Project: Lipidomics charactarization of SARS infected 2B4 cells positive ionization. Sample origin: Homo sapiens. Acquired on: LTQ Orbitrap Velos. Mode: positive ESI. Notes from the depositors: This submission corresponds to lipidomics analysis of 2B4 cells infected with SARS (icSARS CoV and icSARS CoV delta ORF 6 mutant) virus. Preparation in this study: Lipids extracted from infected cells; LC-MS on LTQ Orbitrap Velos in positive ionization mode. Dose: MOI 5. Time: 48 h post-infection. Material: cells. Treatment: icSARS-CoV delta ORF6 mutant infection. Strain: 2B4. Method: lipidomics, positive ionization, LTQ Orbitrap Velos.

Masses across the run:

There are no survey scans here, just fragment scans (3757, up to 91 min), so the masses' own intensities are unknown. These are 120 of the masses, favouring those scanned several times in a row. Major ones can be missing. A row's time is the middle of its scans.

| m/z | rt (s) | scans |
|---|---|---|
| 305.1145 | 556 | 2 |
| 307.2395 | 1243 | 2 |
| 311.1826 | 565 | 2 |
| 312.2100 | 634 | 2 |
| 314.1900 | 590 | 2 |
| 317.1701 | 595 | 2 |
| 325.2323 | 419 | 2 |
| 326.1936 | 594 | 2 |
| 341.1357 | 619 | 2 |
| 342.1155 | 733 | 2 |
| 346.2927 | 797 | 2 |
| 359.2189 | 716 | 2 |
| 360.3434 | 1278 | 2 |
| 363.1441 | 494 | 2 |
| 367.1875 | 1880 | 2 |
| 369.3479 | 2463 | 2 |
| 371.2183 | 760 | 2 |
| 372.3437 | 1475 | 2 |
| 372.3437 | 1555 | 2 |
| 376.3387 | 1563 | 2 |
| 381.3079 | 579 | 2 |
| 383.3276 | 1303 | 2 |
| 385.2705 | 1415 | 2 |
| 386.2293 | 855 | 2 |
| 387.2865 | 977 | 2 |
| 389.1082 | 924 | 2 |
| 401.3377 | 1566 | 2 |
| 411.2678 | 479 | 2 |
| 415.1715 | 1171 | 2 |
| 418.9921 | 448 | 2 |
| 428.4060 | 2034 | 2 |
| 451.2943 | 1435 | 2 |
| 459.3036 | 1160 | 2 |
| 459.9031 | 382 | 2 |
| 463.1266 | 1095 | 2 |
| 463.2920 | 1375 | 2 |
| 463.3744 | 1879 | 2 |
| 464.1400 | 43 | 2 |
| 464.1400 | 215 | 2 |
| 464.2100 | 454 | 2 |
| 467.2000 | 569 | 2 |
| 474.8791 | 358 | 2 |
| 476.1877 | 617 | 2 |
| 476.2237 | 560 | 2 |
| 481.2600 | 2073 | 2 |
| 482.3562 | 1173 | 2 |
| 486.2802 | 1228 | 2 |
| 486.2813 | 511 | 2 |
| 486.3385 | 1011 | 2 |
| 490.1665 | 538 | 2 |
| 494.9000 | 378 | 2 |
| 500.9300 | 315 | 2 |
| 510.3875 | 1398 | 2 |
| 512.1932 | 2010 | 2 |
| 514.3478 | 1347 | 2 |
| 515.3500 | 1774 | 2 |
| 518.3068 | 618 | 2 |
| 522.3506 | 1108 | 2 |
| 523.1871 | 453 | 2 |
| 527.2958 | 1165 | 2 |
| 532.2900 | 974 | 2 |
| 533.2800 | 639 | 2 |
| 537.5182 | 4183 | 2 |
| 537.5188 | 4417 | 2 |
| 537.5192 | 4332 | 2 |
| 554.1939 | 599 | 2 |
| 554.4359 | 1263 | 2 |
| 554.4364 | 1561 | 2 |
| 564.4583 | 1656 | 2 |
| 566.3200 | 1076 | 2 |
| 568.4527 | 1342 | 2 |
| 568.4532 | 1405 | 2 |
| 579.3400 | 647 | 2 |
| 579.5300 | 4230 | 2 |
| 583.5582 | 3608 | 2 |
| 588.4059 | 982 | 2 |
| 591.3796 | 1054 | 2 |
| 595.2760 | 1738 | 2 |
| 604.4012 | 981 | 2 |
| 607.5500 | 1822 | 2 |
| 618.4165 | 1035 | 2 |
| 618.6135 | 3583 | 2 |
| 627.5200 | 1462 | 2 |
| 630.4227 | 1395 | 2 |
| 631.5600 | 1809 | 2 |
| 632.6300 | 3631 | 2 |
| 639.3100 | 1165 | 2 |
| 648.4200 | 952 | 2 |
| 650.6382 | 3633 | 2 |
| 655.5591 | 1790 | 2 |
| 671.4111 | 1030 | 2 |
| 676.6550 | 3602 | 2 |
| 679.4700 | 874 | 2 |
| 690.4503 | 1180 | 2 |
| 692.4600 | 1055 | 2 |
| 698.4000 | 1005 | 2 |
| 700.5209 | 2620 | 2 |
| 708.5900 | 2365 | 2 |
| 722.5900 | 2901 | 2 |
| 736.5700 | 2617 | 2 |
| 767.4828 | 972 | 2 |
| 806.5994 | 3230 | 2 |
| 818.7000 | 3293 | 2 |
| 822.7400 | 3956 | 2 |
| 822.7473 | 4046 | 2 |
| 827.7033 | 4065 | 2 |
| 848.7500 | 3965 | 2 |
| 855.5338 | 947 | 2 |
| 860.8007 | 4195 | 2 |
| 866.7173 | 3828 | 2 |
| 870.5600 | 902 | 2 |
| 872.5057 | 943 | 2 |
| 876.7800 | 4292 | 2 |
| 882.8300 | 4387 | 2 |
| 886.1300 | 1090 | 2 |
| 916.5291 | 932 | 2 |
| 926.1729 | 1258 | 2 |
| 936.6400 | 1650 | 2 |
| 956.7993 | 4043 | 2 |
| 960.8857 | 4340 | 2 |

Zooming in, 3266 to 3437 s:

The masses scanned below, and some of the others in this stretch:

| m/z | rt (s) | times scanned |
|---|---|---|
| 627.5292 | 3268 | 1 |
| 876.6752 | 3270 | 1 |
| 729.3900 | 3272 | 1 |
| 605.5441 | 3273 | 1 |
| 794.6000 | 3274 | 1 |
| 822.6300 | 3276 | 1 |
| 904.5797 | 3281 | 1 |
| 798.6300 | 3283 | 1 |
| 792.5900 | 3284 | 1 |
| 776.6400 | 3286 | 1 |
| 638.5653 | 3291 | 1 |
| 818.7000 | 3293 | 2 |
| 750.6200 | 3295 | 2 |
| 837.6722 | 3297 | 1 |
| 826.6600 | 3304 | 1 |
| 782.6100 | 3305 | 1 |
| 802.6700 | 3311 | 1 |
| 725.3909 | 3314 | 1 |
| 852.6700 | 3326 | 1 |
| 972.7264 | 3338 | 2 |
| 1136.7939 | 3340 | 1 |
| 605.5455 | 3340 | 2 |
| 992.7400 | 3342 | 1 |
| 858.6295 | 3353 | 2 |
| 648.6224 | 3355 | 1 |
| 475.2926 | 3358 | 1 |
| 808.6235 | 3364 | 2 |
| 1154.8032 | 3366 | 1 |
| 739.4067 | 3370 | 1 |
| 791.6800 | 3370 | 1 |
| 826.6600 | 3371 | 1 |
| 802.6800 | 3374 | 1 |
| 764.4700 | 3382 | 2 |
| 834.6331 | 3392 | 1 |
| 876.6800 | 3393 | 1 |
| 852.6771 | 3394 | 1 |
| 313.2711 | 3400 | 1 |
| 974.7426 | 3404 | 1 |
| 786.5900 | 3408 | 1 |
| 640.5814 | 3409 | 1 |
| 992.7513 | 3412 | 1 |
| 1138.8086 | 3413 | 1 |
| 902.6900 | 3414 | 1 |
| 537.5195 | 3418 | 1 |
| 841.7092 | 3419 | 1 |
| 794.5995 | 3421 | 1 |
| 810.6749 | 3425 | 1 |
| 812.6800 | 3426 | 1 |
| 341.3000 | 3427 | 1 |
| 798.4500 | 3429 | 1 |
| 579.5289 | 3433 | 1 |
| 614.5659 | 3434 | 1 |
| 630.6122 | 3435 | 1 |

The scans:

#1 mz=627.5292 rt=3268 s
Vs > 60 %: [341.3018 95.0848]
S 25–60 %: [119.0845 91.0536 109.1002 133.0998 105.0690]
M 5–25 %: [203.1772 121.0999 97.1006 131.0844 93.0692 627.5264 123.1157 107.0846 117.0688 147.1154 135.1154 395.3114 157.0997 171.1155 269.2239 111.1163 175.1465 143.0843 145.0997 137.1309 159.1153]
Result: Likely formula C41H72O5 ([M+H-H2O]+, ion C41H71O4+). Confidence 0.95. Likely class: Glycerolipids.
Peaks:
m/z 627.5264 precursor
m/z 395.3114 C24H43O4+
m/z 341.3018 C21H41O3+
m/z 269.2239 C20H29+
m/z 203.1772 C15H23+
m/z 175.1465 C13H19+
m/z 171.1155 C13H15+
m/z 159.1153 C12H15+
m/z 157.0997 C12H13+
m/z 147.1154 C11H15+
m/z 145.0997 C11H13+
m/z 143.0843 C11H11+
m/z 137.1309 C10H17+
m/z 135.1154 C10H15+
m/z 133.0998 C10H13+
m/z 131.0844 C10H11+
m/z 123.1157 C9H15+
m/z 121.0999 C9H13+
m/z 119.0845 C9H11+
m/z 117.0688 C9H9+
m/z 111.1163 C8H15+
m/z 109.1002 C8H13+
m/z 107.0846 C8H11+
m/z 105.0690 C8H9+
m/z 97.1006 C7H13+
m/z 95.0848 C7H11+
m/z 93.0692 C7H9+
m/z 91.0536 C7H7+

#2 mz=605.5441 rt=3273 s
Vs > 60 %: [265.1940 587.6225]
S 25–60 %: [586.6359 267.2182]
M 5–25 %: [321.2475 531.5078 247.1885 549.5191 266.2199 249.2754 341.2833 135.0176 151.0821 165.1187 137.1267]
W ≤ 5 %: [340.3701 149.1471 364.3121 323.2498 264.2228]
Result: Ion formula probably C39H73O4+. This scan alone may not settle the call.

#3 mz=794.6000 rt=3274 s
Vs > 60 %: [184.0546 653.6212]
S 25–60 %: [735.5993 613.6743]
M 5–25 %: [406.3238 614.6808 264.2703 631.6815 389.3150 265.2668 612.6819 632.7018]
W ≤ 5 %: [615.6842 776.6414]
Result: Ion formula probably C46H85NO7P+. Some main peaks are unassigned, so the spectrum may be mixed.

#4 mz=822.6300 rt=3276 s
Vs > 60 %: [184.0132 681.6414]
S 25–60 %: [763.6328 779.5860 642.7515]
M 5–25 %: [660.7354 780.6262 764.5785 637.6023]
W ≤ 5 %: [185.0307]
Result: Ion formula probably C48H89NO7P+. This scan alone may not settle the call. Confidence 0.73.
Peaks:
m/z 779.5860 C46H84O7P+ (C2H5N lost)
m/z 763.6328 C47H88O5P+ (CHNO2 lost)

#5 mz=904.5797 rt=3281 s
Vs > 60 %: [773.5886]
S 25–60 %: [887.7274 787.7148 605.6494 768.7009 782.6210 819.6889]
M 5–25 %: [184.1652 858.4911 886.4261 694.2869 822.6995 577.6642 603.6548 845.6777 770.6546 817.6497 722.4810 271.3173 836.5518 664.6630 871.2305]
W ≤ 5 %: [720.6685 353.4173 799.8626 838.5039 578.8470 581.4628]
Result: Ion formula probably C47H87NO13P+. This scan alone may not settle the call.

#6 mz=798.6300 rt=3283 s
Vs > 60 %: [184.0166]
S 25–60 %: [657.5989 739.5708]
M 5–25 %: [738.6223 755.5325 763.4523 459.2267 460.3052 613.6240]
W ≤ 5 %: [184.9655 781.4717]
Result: Ion formula probably C44H90NNaO7P+. Another ion of the same compound would help confirm this.

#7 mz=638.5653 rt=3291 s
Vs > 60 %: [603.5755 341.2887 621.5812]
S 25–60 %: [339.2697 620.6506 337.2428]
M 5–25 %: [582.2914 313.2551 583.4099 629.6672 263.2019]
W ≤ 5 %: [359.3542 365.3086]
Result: Ion formula probably C39H76NO5+. This scan alone may not settle the call. Some main peaks are unassigned, so the spectrum may be mixed.

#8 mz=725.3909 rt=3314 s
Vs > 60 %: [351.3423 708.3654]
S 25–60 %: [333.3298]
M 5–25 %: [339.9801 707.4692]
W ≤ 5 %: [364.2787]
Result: Neutral losses: NH3 to 708.3654. No confident formula. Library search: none.

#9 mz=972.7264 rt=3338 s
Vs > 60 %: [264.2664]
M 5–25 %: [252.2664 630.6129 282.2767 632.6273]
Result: Likely formula C54H101NO13 ([M+H]+, ion C54H102NO13+). Confidence 0.99. Likely class: Sphingolipids.
Peaks:
m/z 632.6273 C42H82NO2+
m/z 630.6129 C42H80NO2+
m/z 282.2767 C18H36NO+
m/z 264.2664 C18H34N+
m/z 252.2664 C17H34N+

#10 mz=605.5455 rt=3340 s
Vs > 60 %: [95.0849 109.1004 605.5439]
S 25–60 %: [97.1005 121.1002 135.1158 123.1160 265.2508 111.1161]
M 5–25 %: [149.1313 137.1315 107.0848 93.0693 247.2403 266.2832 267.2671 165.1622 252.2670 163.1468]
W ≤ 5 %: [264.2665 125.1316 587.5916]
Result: Likely formula C39H74O5 ([M+H-H2O]+, ion C39H73O4+). Confidence 0.94.
Peaks:
m/z 605.5439 precursor
m/z 267.2671 C18H35O+
m/z 265.2508 C18H33O+
m/z 247.2403 C18H31+
m/z 165.1622 C12H21+
m/z 163.1468 C12H19+
m/z 149.1313 C11H17+
m/z 137.1315 C10H17+
m/z 135.1158 C10H15+
m/z 125.1316 C9H17+
m/z 123.1160 C9H15+
m/z 121.1002 C9H13+
m/z 111.1161 C8H15+
m/z 109.1004 C8H13+
m/z 107.0848 C8H11+
m/z 97.1005 C7H13+
m/z 95.0849 C7H11+
m/z 93.0693 C7H9+

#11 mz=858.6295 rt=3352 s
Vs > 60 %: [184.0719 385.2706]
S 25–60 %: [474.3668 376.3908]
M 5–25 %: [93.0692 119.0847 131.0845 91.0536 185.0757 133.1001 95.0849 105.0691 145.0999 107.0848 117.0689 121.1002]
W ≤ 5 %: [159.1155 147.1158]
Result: Ion formula C51H89NO7P+; adduct and structure open. Confidence 0.98.
Peaks:
m/z 474.3668 C26H53NO4P+
m/z 385.2706 C25H37O3+
m/z 376.3908 C26H50N+
m/z 184.0719 C5H15NO4P+
m/z 159.1155 C12H15+
m/z 147.1158 C11H15+
m/z 145.0999 C11H13+
m/z 133.1001 C10H13+
m/z 131.0845 C10H11+
m/z 121.1002 C9H13+
m/z 119.0847 C9H11+
m/z 117.0689 C9H9+
m/z 107.0848 C8H11+
m/z 105.0691 C8H9+
m/z 95.0849 C7H11+
m/z 93.0692 C7H9+
m/z 91.0536 C7H7+

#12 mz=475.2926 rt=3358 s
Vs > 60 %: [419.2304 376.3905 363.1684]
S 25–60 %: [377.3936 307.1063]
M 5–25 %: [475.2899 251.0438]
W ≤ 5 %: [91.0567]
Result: Likely formula C28H43O4P ([M+H]+, ion C28H44O4P+). Confidence 0.96.
Peaks:
m/z 475.2899 precursor
m/z 419.2304 C24H36O4P+ (C4H8 lost)
m/z 363.1684 C20H28O4P+ (C8H16 lost)
m/z 307.1063 C16H20O4P+ (C12H24 lost)
m/z 251.0438 C12H12O4P+
Possible structures for C28H43O4P [M+H]+ (probability):
bis(2,4-ditert-butylphenyl) hydrogen phosphate, CC(C)(C)c1ccc(OP(=O)(O)Oc2ccc(C(C)(C)C)cc2C(C)(C)C)c(C(C)(C)C)c1: 31%
bis(2,6-ditert-butylphenyl) hydrogen phosphate, CC(C)(C)c1cccc(C(C)(C)C)c1OP(=O)(O)Oc1c(C(C)(C)C)cccc1C(C)(C)C: 5%
bis(3,5-ditert-butylphenyl) hydrogen phosphate, CC(C)(C)c1cc(OP(=O)(O)Oc2cc(C(C)(C)C)cc(C(C)(C)C)c2)cc(C(C)(C)C)c1: 5%
bis(3,5-ditert-butyl-4-hydroxyphenyl)phosphinic acid, CC(C)(C)c1cc(P(=O)(O)c2cc(C(C)(C)C)c(O)c(C(C)(C)C)c2)cc(C(C)(C)C)c1O: 3%
not listed: 56%

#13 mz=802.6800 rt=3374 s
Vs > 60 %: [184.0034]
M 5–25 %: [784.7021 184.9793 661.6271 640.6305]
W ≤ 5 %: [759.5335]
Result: Ion formula probably C46H94N2O6P+. The selected precursor is its M+1 isotope peak.

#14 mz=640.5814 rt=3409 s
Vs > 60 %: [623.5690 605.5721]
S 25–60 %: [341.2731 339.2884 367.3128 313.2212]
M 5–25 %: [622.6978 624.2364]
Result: Ion formula probably C39H78NO5+.

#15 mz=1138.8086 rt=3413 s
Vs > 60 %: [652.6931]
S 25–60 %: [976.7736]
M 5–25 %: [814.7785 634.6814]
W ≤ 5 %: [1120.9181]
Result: Ion formula probably C60H116NO18+. This scan alone may not settle the call. Confidence 0.70.
Peaks:
m/z 976.7736 C58H106NO10+
m/z 814.7785 C50H104NO6+
m/z 652.6931 C43H90NO2+
m/z 634.6814 C43H88NO+

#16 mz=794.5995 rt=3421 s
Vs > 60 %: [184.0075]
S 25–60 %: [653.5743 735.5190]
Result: Ion formula probably C46H85NO7P+. This scan alone may not settle the call.

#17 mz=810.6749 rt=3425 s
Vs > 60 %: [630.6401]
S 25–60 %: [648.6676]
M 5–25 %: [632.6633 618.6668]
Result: Ion formula C48H92NO8+; adduct and structure open. This scan alone may not settle the call.

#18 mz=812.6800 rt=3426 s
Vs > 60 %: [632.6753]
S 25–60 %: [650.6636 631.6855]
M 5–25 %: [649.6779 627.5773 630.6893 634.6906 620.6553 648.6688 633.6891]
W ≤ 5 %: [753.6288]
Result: Tentatively the lipid HexCer 42:2;O2 (C48H91NO8, [M+H]+). The selected precursor is its M+2 isotope peak. Confidence 0.52.

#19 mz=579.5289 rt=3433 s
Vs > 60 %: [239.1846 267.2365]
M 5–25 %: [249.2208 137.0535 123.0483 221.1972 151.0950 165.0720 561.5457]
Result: Ion formula C37H71O4+; adduct and structure open. This scan alone may not settle the call.

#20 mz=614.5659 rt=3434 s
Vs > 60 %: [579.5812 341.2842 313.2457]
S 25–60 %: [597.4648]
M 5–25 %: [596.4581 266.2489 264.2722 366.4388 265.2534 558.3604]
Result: Ion formula probably C37H76NO5+. This scan alone may not settle the call. Some main peaks are unassigned, so the spectrum may be mixed.

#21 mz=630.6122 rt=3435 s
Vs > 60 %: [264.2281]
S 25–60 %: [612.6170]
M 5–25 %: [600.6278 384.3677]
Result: Ion formula probably C42H80NO2+. This scan alone may not settle the call. Some main peaks are unassigned, so the spectrum may be mixed.

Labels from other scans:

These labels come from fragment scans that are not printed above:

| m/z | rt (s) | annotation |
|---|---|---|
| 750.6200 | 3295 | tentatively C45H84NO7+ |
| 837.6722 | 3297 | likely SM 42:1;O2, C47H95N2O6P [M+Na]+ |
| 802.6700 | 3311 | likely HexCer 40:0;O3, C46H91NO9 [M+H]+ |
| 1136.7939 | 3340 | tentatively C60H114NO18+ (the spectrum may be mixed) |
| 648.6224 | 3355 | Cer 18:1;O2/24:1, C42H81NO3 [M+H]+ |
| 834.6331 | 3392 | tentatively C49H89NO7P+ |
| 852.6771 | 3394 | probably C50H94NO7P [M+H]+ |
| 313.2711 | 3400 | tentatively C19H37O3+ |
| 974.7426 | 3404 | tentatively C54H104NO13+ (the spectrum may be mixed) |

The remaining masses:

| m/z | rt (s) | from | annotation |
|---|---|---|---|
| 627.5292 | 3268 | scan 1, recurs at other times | probably C41H72O5 [M+H-H2O]+ (perhaps background, or a peak's tail) |
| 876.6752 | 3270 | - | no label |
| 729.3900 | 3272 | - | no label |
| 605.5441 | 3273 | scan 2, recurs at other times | tentatively C39H73O4+ (perhaps background, or a peak's tail) |
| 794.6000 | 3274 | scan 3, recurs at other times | tentatively C46H85NO7P+ (the spectrum may be mixed) (perhaps background, or a peak's tail) |
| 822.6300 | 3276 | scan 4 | tentatively C48H89NO7P+ |
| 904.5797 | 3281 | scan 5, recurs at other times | tentatively C47H87NO13P+ (perhaps background, or a peak's tail) |
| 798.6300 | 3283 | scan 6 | tentatively C44H90NNaO7P+ |
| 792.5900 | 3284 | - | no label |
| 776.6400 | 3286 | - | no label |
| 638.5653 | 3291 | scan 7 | tentatively C39H76NO5+ (the spectrum may be mixed) |
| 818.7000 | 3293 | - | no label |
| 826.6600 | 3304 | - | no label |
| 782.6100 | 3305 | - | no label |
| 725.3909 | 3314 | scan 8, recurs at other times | no label (perhaps background, or a peak's tail) |
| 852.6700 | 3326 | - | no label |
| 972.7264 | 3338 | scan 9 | probably C54H101NO13 [M+H]+ |
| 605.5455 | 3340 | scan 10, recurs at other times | probably C39H74O5 [M+H-H2O]+ (perhaps background, or a peak's tail) |
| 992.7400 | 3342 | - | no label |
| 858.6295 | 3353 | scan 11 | C51H89NO7P+ |
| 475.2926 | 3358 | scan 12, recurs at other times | probably C28H43O4P [M+H]+ (perhaps background, or a peak's tail) |
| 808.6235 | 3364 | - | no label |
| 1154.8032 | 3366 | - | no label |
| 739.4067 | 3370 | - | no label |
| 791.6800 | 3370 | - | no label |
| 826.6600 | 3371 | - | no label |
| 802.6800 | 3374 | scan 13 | perhaps an isotope peak of C46H94N2O6P+ |
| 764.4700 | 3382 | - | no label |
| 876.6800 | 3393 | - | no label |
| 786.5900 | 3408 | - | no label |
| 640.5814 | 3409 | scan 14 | tentatively C39H78NO5+ |
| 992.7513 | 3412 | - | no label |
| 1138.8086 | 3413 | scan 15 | tentatively C60H116NO18+ |
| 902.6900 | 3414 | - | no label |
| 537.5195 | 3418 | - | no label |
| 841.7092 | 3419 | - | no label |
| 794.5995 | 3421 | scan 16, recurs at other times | tentatively C46H85NO7P+ (perhaps background, or a peak's tail) |
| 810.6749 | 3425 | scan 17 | probably C48H92NO8+ |
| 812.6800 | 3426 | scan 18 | perhaps an isotope peak of C48H92NO8+ |
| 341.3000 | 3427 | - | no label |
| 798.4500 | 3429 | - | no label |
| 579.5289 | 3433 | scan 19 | probably C37H71O4+ |
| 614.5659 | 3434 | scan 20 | tentatively C37H76NO5+ (the spectrum may be mixed) |
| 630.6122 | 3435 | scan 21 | tentatively C42H80NO2+ (the spectrum may be mixed) |